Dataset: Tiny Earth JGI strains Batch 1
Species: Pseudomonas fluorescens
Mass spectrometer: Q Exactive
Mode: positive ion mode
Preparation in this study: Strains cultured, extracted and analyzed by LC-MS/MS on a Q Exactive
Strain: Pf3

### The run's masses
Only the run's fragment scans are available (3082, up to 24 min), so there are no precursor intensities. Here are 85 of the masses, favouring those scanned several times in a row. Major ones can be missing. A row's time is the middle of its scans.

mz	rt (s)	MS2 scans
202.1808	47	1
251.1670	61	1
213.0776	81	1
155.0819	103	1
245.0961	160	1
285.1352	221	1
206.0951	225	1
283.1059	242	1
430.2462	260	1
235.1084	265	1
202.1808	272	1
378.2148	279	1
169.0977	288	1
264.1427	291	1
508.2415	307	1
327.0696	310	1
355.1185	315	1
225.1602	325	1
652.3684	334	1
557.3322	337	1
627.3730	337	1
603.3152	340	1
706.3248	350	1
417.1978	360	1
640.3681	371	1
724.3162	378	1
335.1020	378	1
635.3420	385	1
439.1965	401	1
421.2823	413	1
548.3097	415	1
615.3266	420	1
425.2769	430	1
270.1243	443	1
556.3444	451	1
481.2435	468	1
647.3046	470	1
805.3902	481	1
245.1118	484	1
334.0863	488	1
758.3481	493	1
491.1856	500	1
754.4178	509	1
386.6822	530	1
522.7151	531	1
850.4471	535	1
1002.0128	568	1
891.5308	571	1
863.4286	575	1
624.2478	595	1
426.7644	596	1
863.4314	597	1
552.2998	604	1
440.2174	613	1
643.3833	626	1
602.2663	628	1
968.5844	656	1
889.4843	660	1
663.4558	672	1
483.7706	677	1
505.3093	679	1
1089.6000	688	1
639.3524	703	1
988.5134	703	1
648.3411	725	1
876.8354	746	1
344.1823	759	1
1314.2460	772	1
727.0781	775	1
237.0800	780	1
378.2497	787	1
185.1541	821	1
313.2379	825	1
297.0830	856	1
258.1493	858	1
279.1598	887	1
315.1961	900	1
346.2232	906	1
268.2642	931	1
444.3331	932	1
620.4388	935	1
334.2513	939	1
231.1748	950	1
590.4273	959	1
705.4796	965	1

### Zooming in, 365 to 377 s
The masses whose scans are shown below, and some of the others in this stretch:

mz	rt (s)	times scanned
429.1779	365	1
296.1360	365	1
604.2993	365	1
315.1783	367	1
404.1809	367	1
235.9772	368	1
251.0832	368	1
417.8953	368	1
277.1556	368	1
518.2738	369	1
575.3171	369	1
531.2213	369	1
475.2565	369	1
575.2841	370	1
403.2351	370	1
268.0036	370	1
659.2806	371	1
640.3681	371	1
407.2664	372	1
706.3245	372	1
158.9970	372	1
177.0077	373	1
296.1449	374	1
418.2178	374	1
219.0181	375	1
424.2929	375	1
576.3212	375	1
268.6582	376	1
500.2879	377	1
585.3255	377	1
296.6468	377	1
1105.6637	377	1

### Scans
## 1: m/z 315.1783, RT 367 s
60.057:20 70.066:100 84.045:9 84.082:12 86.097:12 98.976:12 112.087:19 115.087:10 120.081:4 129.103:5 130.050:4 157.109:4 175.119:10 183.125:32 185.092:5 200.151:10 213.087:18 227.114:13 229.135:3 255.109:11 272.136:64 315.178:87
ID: Ion C12H23N6O4+, likely [M+H]+ of C12H22N6O4; structure open. (p = 0.81).
Peaks:
- 70.066 C4H8N+
- 84.045 C4H6NO+
- 84.082 C5H10N+
- 86.097 C5H12N+
- 112.087 C5H10N3+
- 115.087 C5H11N2O+
- 129.103 C6H13N2O+
- 175.119 C6H15N4O2+
- 183.125 C8H15N4O+
- 185.092 C8H13N2O3+
- 200.151 C8H18N5O+
- 213.087 C9H13N2O4+
- 227.114 C9H15N4O3+ loss of C3H8N2O
- 255.109 C10H15N4O4+ loss of C2H8N2
- 272.136 C10H18N5O4+ loss of C2H5N
- 315.178 precursor

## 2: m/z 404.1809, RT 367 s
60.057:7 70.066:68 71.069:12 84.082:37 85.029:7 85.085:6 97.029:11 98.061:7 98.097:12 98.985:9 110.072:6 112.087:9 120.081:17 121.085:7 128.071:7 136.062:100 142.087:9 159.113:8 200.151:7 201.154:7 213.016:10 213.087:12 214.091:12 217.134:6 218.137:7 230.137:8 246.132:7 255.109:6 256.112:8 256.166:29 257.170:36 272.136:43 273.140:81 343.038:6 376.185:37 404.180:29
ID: Ion formula probably C18H27N3NaO6+. This ion alone may not settle the call. (p = 0.86).
Peaks:
- 70.066 C4H8N+
- 84.082 C5H10N+
- 85.029 C4H5O2+
- 97.029 C5H5O2+
- 98.061 C5H8NO+
- 98.097 C6H12N+
- 110.072 C5H8N3+
- 112.087 C5H10N3+
- 120.081 C8H10N+
- 128.071 C6H10NO2+
- 142.087 C7H12NO2+
- 159.113 C7H15N2O2+
- 213.016 C10H6NaO4+
- 213.087 C9H13N2O4+
- 217.134 C13H17N2O+
- 230.137 C9H21NNaO4+
- 246.132 C9H21NNaO5+
- 256.166 C12H22N3O3+
- 376.185 C17H27N3NaO5+ loss of CO
- 404.180 precursor

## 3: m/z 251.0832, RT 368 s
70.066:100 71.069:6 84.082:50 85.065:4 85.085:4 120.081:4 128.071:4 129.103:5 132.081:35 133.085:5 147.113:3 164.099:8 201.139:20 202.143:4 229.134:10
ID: Low-mass fragments fit 129.103 C6H13N2O+, 84.082 C5H10N+. Often a marker: 84.082 (lysine or pipecolate immonium); isomers are possible. Formula: undetermined. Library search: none.

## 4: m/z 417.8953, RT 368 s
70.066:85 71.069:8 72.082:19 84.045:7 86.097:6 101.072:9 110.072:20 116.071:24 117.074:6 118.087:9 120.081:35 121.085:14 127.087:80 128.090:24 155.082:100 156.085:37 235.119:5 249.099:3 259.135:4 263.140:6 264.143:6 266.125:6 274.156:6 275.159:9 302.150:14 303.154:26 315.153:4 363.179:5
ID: Low-mass fragments fit 155.082 C7H11N2O2+, 127.087 C6H11N2O+, 120.081 C8H10N+, 118.087 C5H12NO2+, 116.071 C5H10NO2+, 110.072 C5H8N3+, 101.072 C4H9N2O+, 86.097 C5H12N+, 84.045 C4H6NO+. Often a marker: 120.081 (phenylalanine immonium), 110.072 (histidine immonium); isomers are possible. Formula: undetermined. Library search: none.

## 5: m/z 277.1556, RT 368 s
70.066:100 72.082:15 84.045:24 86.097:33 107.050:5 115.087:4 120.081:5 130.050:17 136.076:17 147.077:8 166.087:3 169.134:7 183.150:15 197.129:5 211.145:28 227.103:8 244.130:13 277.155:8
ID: Tentatively Cyclo(Tyr-Leu), CC(C)CC1NC(=O)C(Cc2ccc(O)cc2)NC1=O or a related isomer (C15H20N2O3, [M+H]+). (p = 0.54). Likely class: Carboxylic acids and derivatives.
Candidates for C15H20N2O3 [M+H]+, with the chance of each:
- Cyclo(Tyr-Leu), CC(C)CC1NC(=O)C(Cc2ccc(O)cc2)NC1=O: 0.20
- CCC(C)C1NC(=O)C(Cc2ccc(O)cc2)NC1=O: 0.13
- something else: 0.67
Peaks:
- 70.066 C4H8N+
- 72.082 C4H10N+
- 84.045 C4H6NO+
- 86.097 C5H12N+
- 107.050 C7H7O+
- 120.081 C8H10N+
- 130.050 C5H8NO3+
- 136.076 C8H10NO+
- 147.077 C5H11N2O3+
- 169.134 C9H17N2O+
- 197.129 C10H17N2O2+ loss of C5H4O
- 211.145 C11H19N2O2+ loss of C4H2O
- 277.155 precursor

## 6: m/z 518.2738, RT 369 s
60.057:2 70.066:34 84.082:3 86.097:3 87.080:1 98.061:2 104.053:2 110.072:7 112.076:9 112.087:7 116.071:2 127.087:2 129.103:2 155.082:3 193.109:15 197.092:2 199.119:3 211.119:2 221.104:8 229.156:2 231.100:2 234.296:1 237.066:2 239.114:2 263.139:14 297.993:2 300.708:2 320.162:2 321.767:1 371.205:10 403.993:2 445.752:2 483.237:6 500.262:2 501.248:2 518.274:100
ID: Ion C24H36N7O6+, likely [M+H]+ of C24H35N7O6; structure open. (p = 0.95). Likely class: Polypeptides.
Peaks:
- 70.066 C4H8N+
- 84.082 C5H10N+
- 86.097 C5H12N+
- 98.061 C5H8NO+
- 110.072 C5H8N3+
- 112.076 C6H10NO+
- 112.087 C5H10N3+
- 116.071 C5H10NO2+
- 127.087 C6H11N2O+
- 129.103 C6H13N2O+
- 155.082 C7H11N2O2+
- 193.109 C9H13N4O+
- 197.092 C9H13N2O3+
- 199.119 C8H15N4O2+
- 229.156 C11H21N2O3+
- 231.100 C10H11N6O+
- 237.066 C14H9N2O2+
- 263.139 C14H19N2O3+
- 320.162 C16H22N3O4+
- 371.205 C15H27N6O5+
- 483.237 C24H31N6O5+ loss of H2O + NH3
- 501.248 C24H33N6O6+ loss of NH3
- 518.274 precursor

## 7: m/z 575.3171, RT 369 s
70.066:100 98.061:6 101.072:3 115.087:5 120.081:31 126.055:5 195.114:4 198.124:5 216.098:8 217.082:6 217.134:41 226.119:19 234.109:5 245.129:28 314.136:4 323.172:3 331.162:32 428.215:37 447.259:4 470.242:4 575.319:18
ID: Ion C26H44N6NaO7+, likely [M+Na]+ of C26H44N6O7; structure open. This scan alone may not settle the call. (p = 0.71).
Candidates for C26H44N6O7 [M+Na]+, with the chance of each:
- CC(C)CC(N)C(=O)N1CCCC1C(=O)NC(C(=O)N1CCCC1C(=O)NC(CCC(N)=O)C(=O)O)C(C)C: 0.22
- CCC(C)C(N)C(=O)N1CCCC1C(=O)NC(C(=O)N1CCCC1C(=O)NC(CCC(N)=O)C(=O)O)C(C)C (in silico): 0.04
- something else: 0.74
Peaks:
- 70.066 C4H8N+
- 98.061 C5H8NO+
- 115.087 C5H11N2O+
- 120.081 C8H10N+
- 126.055 C6H8NO2+
- 198.124 C9H16N3O2+
- 216.098 C8H14N3O4+
- 217.134 C13H17N2O+
- 226.119 C10H16N3O3+
- 234.109 C8H16N3O5+
- 245.129 C14H17N2O2+
- 331.162 C13H23N4O6+
- 428.215 C18H30N5O7+
- 470.242 C24H32N5O5+
- 575.319 precursor

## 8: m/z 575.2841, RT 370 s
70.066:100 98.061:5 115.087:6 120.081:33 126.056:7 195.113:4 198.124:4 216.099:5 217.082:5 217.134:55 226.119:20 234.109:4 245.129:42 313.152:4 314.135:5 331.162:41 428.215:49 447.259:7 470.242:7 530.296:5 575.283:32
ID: [M+H]+ of C27H38N6O8; probably NC(=O)CCC(NC(=O)C1CCCN1C(=O)C1CCCN1C(=O)C(N)Cc1ccccc1)C(=O)NC(CO)C(=O)O or a near isomer. (p = 0.72). Likely class: Polypeptides.
Peaks:
- 70.066 C4H8N+
- 98.061 C5H8NO+
- 115.087 C5H11N2O+
- 120.081 C8H10N+
- 126.056 C6H8NO2+
- 216.099 C8H14N3O4+
- 217.082 C8H13N2O5+
- 217.134 C13H17N2O+
- 226.119 C10H16N3O3+
- 245.129 C14H17N2O2+
- 313.152 C13H21N4O5+
- 314.135 C13H20N3O6+
- 331.162 C13H23N4O6+
- 428.215 C18H30N5O7+
- 470.242 C24H32N5O5+
- 575.283 precursor

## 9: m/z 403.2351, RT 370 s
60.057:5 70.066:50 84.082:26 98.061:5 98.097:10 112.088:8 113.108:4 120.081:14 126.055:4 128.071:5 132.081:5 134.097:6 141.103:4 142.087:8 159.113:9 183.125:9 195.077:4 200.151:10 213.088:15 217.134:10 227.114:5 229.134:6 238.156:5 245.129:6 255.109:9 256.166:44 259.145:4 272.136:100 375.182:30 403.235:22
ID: The ion is C21H31N4O4+. This scan alone may not settle the call. (p = 0.91).
Peaks:
- 70.066 C4H8N+
- 84.082 C5H10N+
- 98.061 C5H8NO+
- 98.097 C6H12N+
- 112.088 C5H10N3+
- 113.108 C6H13N2+
- 120.081 C8H10N+
- 126.055 C6H8NO2+
- 128.071 C6H10NO2+
- 132.081 C9H10N+
- 134.097 C9H12N+
- 141.103 C7H13N2O+
- 142.087 C7H12NO2+
- 159.113 C7H15N2O2+
- 183.125 C8H15N4O+
- 195.077 C9H11N2O3+
- 213.088 C9H13N2O4+
- 217.134 C13H17N2O+
- 227.114 C9H15N4O3+
- 229.134 C14H17N2O+
- 238.156 C12H20N3O2+
- 245.129 C14H17N2O2+
- 255.109 C10H15N4O4+
- 256.166 C12H22N3O3+
- 259.145 C15H19N2O2+
- 403.235 precursor

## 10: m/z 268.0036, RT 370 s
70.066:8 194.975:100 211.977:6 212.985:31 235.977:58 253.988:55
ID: Reads as inorganic or metal-containing ion. (p = 0.80)

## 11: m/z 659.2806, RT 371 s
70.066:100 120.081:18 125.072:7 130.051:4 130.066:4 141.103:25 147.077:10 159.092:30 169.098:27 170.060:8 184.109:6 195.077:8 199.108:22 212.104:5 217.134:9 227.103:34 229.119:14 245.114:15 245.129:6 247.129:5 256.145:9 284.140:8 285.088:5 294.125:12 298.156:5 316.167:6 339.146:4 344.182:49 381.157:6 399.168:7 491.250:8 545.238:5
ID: [M+H]+ of C29H38N8O10; probably NC(=O)CCC(NC(=O)C(CC(=O)O)NC(=O)C(Cc1c[nH]c2ccccc12)NC(=O)C1CCCN1C(=O)C(N)CC(N)=O)C(=O)O or a near isomer. (p = 0.72). Likely class: Polypeptides.
Peaks:
- 70.066 C4H8N+
- 120.081 C8H10N+
- 125.072 C6H9N2O+
- 130.051 C5H8NO3+
- 130.066 C9H8N+
- 141.103 C7H13N2O+
- 147.077 C5H11N2O3+
- 159.092 C10H11N2+
- 169.098 C8H13N2O2+
- 170.060 C11H8NO+
- 184.109 C8H14N3O2+
- 195.077 C9H11N2O3+
- 199.108 C9H15N2O3+
- 212.104 C9H14N3O3+
- 217.134 C13H17N2O+
- 227.103 C10H15N2O4+
- 229.119 C10H17N2O4+
- 245.114 C10H17N2O5+
- 245.129 C14H17N2O2+
- 247.129 C10H19N2O5+
- 256.145 C15H18N3O+
- 284.140 C16H18N3O2+
- 285.088 C15H13N2O4+
- 294.125 C17H16N3O2+
- 298.156 C17H20N3O2+
- 316.167 C17H22N3O3+
- 344.182 C15H26N3O6+
- 381.157 C20H21N4O4+
- 545.238 C25H33N6O8+

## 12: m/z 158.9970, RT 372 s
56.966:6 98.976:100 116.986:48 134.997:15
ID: Reads as inorganic or metal-containing ion. (p = 0.80)

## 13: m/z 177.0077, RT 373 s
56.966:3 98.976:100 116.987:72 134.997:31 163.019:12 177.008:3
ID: Reads as calcium adduct ion (CaC4H9O5+). (p = 0.91)

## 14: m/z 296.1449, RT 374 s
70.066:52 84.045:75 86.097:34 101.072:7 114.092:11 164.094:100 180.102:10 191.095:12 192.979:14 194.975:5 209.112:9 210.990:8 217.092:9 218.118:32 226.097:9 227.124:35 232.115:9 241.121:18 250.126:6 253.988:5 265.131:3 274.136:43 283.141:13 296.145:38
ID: Low-mass fragments fit 114.092 C6H12NO+, 101.072 C4H9N2O+, 86.097 C5H12N+, 84.045 C4H6NO+. Often a marker: 86.097 (leucine or isoleucine immonium), 84.045 (glutamate or glutamine fragment); isomers are possible. Formula: undetermined. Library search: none.

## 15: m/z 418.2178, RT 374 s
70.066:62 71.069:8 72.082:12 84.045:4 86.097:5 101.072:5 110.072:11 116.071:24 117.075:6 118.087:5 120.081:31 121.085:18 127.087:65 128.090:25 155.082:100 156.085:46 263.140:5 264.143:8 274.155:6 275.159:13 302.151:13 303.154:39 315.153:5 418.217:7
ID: Ion C21H29N4O5+, likely [M+H]+ of C21H28N4O5; structure open. (p = 0.92) Likely class: Polypeptides. What was isolated is the M+1 isotope of that ion.

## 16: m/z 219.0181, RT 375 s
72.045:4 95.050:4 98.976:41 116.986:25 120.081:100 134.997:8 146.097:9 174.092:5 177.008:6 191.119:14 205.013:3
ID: Formula: undetermined. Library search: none.

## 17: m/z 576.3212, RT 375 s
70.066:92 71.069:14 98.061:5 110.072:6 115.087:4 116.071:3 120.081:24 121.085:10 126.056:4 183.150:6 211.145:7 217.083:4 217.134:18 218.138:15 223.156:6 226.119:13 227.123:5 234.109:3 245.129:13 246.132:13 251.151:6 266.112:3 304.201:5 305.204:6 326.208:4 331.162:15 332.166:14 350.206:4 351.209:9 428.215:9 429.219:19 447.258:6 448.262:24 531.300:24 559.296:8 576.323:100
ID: Mass differences fit CH3NO to 531.300. Low-mass fragments fit 120.081 C8H10N+, 110.072 C5H8N3+, 98.061 C5H8NO+. Often a marker: 120.081 (phenylalanine immonium); isomers are possible. Formula: undetermined. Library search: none.

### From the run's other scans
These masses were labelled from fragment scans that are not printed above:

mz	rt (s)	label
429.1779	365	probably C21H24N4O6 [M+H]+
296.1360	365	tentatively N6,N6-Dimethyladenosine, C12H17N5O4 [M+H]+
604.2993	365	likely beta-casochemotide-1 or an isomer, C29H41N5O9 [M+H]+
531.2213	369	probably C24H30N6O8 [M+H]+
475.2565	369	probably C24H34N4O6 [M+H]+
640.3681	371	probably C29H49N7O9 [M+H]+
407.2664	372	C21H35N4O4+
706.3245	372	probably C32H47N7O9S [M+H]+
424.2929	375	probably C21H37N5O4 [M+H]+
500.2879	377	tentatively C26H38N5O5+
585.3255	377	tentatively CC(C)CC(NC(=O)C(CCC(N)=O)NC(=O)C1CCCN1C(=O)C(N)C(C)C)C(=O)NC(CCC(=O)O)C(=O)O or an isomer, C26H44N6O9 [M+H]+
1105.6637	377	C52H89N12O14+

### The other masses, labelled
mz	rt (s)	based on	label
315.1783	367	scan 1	probably C12H22N6O4 [M+H]+
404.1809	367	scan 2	tentatively C18H27N3NaO6+
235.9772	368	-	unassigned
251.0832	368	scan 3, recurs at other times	unassigned (perhaps background, or a peak's tail)
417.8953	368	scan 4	unassigned
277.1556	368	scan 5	tentatively Cyclo(Tyr-Leu) or an isomer, C15H20N2O3 [M+H]+
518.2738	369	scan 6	probably C24H35N7O6 [M+H]+
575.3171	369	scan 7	probably C26H44N6O7 [M+Na]+
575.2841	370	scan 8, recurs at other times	likely NC(=O)CCC(NC(=O)C1CCCN1C(=O)C1CCCN1C(=O)C(N)Cc1ccccc1)C(=O)NC(CO)C(=O)O or an isomer, C27H38N6O8 [M+H]+ (perhaps background, or a peak's tail)
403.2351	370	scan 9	probably C21H31N4O4+
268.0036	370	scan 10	probably an inorganic or metal-containing ion
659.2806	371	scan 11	likely NC(=O)CCC(NC(=O)C(CC(=O)O)NC(=O)C(Cc1c[nH]c2ccccc12)NC(=O)C1CCCN1C(=O)C(N)CC(N)=O)C(=O)O or an isomer, C29H38N8O10 [M+H]+
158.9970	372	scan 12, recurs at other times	probably an inorganic or metal-containing ion (perhaps background, or a peak's tail)
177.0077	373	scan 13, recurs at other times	probably a calcium adduct ion (perhaps background, or a peak's tail)
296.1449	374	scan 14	unassigned
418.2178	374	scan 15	perhaps an isotope peak of C21H29N4O5+
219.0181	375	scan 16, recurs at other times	unassigned (perhaps background, or a peak's tail)
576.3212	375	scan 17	unassigned
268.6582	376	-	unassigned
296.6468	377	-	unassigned